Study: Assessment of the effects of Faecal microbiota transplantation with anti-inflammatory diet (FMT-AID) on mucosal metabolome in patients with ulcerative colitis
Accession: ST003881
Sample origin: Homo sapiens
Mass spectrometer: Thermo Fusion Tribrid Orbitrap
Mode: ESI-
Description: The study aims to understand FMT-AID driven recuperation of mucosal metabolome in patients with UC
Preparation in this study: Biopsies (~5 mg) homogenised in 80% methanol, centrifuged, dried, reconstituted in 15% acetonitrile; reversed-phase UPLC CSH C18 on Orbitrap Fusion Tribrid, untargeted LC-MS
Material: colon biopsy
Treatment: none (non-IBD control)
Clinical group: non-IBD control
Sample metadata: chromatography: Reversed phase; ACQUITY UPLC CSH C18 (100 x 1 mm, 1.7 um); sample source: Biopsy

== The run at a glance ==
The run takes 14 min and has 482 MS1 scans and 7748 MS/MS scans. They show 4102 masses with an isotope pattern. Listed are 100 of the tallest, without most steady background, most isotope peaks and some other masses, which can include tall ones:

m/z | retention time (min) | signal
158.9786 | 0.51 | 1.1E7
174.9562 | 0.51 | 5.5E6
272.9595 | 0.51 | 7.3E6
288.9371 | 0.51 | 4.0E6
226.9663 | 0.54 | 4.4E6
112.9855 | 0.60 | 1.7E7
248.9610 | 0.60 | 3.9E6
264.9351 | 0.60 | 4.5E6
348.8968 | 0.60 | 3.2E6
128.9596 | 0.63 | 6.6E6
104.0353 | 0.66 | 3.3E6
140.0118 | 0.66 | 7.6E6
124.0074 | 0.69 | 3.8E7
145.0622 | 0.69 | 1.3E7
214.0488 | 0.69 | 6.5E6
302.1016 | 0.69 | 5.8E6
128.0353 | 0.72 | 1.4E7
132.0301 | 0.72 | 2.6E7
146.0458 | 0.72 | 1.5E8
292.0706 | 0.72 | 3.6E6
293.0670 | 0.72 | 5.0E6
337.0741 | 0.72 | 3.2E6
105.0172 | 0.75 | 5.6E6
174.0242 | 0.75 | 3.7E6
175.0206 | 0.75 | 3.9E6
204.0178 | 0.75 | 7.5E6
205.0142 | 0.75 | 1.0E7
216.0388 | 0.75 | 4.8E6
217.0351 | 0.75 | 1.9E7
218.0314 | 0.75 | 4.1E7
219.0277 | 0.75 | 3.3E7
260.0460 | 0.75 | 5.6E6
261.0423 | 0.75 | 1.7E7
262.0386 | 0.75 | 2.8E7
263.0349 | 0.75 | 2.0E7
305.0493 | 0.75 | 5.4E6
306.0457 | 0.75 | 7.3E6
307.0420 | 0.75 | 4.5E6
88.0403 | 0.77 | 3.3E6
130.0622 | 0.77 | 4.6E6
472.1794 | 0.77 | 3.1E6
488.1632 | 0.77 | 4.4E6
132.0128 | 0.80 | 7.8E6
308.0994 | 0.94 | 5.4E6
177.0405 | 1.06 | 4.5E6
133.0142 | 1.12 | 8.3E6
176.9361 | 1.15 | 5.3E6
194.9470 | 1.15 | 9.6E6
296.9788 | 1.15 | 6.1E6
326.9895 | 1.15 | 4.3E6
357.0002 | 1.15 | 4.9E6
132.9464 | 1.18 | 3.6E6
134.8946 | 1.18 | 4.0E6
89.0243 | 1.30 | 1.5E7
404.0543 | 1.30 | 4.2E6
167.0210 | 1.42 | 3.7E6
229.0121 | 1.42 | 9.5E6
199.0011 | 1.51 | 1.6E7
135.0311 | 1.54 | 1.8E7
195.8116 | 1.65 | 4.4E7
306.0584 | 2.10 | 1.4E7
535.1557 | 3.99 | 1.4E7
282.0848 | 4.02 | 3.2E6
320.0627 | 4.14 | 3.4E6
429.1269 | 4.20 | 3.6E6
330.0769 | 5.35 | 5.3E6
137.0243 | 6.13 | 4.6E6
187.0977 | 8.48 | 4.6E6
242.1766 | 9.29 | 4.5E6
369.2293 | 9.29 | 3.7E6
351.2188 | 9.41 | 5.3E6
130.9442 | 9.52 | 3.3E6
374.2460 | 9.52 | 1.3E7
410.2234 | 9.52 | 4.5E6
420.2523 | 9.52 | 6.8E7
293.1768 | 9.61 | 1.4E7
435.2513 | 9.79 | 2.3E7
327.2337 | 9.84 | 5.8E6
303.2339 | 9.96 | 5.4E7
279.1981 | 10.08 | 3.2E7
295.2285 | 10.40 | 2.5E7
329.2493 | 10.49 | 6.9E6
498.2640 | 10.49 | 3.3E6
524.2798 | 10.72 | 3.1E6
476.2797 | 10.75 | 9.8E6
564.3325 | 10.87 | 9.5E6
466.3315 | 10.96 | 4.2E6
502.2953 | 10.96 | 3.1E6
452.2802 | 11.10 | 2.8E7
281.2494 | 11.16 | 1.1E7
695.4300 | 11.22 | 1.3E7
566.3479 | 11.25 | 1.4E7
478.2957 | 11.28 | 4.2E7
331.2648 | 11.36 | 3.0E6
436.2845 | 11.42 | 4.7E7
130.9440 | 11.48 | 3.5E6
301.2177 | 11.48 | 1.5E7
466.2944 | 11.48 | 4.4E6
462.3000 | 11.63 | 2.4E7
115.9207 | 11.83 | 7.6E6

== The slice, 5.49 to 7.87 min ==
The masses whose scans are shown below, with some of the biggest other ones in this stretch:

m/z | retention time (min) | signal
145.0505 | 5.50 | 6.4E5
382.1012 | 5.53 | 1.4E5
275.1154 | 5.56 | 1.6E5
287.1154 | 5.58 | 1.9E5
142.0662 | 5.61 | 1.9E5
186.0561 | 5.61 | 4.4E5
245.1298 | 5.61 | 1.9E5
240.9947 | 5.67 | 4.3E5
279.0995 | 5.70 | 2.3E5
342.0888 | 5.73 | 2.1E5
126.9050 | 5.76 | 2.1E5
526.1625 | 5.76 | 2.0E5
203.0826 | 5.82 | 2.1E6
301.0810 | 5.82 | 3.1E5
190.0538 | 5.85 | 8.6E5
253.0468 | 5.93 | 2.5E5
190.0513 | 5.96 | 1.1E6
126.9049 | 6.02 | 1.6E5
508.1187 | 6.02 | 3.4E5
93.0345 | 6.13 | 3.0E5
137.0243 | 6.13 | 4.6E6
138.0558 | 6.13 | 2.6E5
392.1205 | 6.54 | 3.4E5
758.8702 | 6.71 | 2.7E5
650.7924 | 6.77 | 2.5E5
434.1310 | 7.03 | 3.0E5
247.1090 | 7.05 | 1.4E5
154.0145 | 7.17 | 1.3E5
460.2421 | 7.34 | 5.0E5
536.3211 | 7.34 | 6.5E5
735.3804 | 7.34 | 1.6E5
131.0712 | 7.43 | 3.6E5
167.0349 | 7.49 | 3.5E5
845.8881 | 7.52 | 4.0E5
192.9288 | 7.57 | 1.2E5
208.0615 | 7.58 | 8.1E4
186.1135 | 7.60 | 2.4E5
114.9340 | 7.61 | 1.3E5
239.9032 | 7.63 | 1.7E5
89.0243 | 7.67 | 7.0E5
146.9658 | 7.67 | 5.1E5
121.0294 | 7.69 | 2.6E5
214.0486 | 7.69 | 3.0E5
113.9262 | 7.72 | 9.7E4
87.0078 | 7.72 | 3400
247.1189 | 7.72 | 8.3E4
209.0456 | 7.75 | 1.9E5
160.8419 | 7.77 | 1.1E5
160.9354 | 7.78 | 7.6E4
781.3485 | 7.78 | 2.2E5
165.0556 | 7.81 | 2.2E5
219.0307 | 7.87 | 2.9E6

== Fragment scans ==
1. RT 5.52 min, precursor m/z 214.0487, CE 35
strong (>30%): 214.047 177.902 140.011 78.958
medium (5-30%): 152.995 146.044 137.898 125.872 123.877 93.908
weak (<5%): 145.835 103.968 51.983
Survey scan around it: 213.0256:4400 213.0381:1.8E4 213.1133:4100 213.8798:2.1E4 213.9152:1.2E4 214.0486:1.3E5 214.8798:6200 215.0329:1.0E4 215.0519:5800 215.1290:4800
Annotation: Composition C10H9NNaO3-; not identified further. This ion alone may not settle the call. Much of the strong signal is not assigned to this ion.

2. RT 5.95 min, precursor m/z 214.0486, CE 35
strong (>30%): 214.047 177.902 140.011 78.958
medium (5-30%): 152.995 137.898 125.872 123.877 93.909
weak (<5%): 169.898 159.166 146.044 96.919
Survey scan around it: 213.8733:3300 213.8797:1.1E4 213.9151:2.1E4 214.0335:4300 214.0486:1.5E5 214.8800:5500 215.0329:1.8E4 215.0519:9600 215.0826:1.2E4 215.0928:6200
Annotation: Composition C5H13NO6P-; not identified further. This scan alone may not settle the call. Estimated probability 0.94.
Peak formulas, by exact mass:
  78.958 = O3P-
  140.011 = C2H7NO4P-
  152.995 = C3H6O5P-
  214.047 = C5H13NO6P- precursor

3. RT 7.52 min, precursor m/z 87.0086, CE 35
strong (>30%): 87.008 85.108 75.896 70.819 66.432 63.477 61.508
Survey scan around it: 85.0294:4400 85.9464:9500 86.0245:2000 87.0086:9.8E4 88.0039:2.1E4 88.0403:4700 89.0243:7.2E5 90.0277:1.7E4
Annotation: Ion formula probably C3H3O3-. This scan alone may not settle the call. Much of the strong signal is not assigned to this ion.

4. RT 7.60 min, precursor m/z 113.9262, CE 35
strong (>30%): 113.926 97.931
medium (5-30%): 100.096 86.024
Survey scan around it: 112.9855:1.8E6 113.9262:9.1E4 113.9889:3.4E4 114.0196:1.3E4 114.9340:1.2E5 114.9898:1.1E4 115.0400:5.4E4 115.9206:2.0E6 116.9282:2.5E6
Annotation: Likely inorganic or metal-containing ion. This scan alone may not settle the call. Estimated probability 0.75.

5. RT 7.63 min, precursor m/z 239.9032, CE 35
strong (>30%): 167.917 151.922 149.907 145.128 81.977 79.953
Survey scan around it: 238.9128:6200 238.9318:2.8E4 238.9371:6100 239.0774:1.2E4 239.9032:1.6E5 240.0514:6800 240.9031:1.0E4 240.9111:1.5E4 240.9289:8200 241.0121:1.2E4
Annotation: Reads as iron adduct ion (FeC3H4O7S-). Estimated probability 0.80.

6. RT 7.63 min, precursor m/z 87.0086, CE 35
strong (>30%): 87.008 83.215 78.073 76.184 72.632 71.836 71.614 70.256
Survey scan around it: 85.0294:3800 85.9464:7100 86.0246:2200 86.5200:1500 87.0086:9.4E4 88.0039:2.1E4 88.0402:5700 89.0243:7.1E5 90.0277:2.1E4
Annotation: Ion formula probably C3H3O3-. This scan alone may not settle the call. Much of the strong signal is not assigned to this ion.

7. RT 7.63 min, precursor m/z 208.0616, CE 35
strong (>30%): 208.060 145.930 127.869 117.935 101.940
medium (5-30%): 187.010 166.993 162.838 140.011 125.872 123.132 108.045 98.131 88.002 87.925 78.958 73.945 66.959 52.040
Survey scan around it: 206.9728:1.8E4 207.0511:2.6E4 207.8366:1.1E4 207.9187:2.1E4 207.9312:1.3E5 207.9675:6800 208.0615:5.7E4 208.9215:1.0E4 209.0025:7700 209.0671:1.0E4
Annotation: Ion formula probably C10H10NO4-. This scan alone may not settle the call. Much of the strong signal is not assigned to this ion. The spectrum may be mixed.

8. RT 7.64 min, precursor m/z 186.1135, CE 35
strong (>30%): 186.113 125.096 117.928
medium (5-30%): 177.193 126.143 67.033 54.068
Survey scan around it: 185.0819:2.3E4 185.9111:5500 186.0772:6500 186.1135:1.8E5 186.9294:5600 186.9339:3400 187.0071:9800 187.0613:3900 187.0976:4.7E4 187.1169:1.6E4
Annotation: Ion formula probably C9H16NO3-. Estimated probability 0.78.
Peak formulas, by exact mass:
  125.096 = C8H13O-
  186.113 = C9H16NO3- precursor

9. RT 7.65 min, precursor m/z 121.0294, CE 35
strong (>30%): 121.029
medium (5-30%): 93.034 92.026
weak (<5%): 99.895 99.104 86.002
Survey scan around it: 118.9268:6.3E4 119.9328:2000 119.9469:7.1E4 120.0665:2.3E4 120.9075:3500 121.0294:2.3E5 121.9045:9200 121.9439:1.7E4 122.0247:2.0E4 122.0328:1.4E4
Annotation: [M-H]- of C7H6O2; a weak lead is 4-hydroxybenzaldehyde, O=Cc1ccc(O)cc1 or something close to it. Estimated probability 0.52. Likely class: Organooxygen compounds.
Structure candidates for C7H6O2 [M-H]-, most likely first:
  4-hydroxybenzaldehyde, O=Cc1ccc(O)cc1, p=41%
  3-Hydroxybenzaldehyde, O=Cc1cccc(O)c1, p=15%
  2-Hydroxybenzaldehyde, O=Cc1ccccc1O, p=15%
  not listed, p=29%
Peak formulas, by exact mass:
  92.026 = C6H4O-•
  93.034 = C6H5O-
  121.029 = C7H5O2- precursor

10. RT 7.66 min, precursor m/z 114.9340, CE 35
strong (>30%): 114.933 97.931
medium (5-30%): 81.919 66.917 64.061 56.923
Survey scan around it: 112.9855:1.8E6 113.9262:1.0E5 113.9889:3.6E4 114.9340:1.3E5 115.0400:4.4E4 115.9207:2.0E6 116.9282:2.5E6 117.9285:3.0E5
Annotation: Likely inorganic or metal-containing ion. Estimated probability 0.65.

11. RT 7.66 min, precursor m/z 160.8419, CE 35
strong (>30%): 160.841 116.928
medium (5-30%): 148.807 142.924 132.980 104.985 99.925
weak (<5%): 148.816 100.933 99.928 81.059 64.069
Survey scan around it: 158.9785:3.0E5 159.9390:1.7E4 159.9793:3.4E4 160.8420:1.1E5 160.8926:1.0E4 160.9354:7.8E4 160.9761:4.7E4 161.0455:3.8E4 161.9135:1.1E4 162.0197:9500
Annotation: Likely inorganic or metal-containing ion. Estimated probability 0.80. The spectrum may be mixed.

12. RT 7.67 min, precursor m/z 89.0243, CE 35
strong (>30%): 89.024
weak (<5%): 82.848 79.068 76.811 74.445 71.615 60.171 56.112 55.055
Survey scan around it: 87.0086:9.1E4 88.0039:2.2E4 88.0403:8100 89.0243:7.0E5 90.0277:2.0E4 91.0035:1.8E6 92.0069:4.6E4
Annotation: Ion formula probably C3H5O3-. This scan alone may not settle the call.

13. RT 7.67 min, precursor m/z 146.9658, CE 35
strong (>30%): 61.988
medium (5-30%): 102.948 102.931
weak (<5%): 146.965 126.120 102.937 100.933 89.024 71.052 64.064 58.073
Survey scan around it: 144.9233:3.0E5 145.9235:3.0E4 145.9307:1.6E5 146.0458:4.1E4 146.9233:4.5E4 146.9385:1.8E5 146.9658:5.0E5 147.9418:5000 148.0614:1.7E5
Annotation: Likely inorganic or metal-containing ion. This scan alone may not settle the call. Estimated probability 0.78.

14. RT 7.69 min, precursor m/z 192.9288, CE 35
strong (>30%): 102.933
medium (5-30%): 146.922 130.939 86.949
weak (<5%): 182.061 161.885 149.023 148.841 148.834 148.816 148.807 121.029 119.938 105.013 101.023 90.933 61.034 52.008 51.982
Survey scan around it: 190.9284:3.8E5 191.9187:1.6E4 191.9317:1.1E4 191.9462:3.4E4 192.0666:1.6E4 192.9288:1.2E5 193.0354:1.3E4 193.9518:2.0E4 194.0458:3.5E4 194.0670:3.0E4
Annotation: Likely inorganic or metal-containing ion. Estimated probability 0.80.

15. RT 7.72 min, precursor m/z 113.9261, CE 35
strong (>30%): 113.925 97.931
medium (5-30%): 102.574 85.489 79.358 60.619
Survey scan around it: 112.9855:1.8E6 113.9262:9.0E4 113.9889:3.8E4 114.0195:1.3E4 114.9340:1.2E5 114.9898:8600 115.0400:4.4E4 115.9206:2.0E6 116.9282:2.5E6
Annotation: Likely inorganic or metal-containing ion. This scan alone may not settle the call. Estimated probability 0.75.

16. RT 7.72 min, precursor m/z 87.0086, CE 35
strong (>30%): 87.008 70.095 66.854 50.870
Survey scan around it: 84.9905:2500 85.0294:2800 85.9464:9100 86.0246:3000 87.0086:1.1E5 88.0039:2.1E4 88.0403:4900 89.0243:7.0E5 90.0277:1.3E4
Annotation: Ion formula probably C3H3O3-. This scan alone may not settle the call. Much of the strong signal is not assigned to this ion.

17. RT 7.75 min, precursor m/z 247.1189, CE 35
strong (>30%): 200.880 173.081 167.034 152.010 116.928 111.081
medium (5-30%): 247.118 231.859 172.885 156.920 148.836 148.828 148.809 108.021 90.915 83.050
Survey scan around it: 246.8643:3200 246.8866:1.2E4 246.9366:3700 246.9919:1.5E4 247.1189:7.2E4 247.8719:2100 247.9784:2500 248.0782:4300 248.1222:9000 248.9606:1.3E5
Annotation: Composition C11H19O6-; not identified further. Estimated probability 1.00.
Peak formulas, by exact mass:
  83.050 = C5H7O-
  108.021 = C6H4O2-•
  111.081 = C7H11O-
  167.034 = C8H7O4-
  173.081 = C8H13O4-
  247.118 = C11H19O6- precursor

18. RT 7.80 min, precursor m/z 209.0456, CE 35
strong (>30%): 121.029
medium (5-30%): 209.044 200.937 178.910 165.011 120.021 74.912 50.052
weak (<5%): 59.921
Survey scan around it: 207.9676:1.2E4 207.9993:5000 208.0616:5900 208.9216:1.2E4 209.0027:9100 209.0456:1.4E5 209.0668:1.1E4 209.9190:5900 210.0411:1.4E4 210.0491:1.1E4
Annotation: C10H9O5-; most likely C10H10O5 as [M-H]-. No structure assigned. Estimated probability 0.74.
Structure candidates for C10H10O5 [M-H]-, most likely first:
  4-[(2-hydroxyethoxy)carbonyl]benzoic acid, O=C(O)c1ccc(C(=O)OCCO)cc1, p=38%
  4-(methoxymethoxycarbonyl)benzoic acid, COCOC(=O)c1ccc(C(=O)O)cc1, p=6%
  not listed, p=56%
Peak formulas, by exact mass:
  120.021 = C7H4O2-•
  121.029 = C7H5O2-
  209.044 = C10H9O5- precursor

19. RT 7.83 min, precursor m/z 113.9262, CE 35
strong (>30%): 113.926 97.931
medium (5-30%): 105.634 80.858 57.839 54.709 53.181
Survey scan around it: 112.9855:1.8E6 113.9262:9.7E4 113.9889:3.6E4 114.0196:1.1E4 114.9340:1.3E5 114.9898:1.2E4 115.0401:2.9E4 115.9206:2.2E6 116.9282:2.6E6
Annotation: Likely inorganic or metal-containing ion. This scan alone may not settle the call. Estimated probability 0.78.

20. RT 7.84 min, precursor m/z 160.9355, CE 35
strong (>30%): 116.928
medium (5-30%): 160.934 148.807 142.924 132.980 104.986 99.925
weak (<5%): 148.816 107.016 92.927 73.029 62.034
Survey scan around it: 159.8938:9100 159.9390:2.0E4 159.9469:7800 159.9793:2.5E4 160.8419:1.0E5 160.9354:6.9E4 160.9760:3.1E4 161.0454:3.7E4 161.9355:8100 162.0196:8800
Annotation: Likely inorganic or metal-containing ion. Estimated probability 0.80. The spectrum may be mixed.

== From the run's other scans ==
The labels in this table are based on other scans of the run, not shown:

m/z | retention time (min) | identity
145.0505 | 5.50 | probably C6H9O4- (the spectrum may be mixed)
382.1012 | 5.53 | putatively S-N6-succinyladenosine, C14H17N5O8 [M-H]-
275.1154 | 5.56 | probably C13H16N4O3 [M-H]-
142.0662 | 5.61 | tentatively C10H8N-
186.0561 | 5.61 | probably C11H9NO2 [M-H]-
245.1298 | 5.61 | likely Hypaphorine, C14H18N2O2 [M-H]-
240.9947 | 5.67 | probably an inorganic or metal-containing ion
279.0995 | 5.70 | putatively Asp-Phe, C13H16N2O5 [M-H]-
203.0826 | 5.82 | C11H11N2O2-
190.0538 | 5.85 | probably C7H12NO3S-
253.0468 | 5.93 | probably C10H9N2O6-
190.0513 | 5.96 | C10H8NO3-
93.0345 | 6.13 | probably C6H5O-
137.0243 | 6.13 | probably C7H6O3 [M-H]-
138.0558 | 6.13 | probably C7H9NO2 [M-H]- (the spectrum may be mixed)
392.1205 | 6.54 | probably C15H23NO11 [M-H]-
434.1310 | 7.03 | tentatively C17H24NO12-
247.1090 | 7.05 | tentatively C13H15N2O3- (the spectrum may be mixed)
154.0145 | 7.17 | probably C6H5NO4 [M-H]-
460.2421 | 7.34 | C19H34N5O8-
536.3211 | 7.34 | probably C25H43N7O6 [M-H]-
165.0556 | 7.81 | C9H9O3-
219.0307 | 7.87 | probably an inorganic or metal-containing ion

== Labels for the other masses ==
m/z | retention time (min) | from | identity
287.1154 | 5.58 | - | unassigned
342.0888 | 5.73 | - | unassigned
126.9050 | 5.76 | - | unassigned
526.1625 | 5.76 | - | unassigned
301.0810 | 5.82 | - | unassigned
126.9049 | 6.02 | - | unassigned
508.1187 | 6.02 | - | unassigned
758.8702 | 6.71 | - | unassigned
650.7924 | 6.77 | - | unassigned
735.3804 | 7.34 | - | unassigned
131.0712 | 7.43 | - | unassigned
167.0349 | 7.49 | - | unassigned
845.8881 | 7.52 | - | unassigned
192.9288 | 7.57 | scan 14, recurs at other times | probably an inorganic or metal-containing ion (perhaps background, or a peak's tail)
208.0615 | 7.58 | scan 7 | tentatively C10H10NO4- (the spectrum may be mixed)
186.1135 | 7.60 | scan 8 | tentatively C9H16NO3-
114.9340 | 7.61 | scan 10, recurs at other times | probably an inorganic or metal-containing ion (perhaps background, or a peak's tail)
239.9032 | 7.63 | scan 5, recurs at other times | probably an iron adduct ion (perhaps background, or a peak's tail)
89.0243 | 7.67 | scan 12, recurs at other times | tentatively C3H5O3- (perhaps background, or a peak's tail)
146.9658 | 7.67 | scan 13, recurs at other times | probably an inorganic or metal-containing ion (perhaps background, or a peak's tail)
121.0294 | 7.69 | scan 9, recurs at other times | tentatively 4-hydroxybenzaldehyde or an isomer, C7H6O2 [M-H]- (perhaps background, or a peak's tail)
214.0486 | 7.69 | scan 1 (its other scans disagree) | probably C10H9NNaO3- (the spectrum may be mixed)
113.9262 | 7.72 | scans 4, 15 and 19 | probably an inorganic or metal-containing ion
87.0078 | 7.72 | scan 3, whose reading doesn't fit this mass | unassigned
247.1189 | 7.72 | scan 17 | C11H19O6-
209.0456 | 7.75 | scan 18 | probably C10H10O5 [M-H]-
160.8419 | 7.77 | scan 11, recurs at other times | probably an inorganic or metal-containing ion (perhaps background, or a peak's tail)
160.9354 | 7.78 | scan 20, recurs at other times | probably an inorganic or metal-containing ion (perhaps background, or a peak's tail)
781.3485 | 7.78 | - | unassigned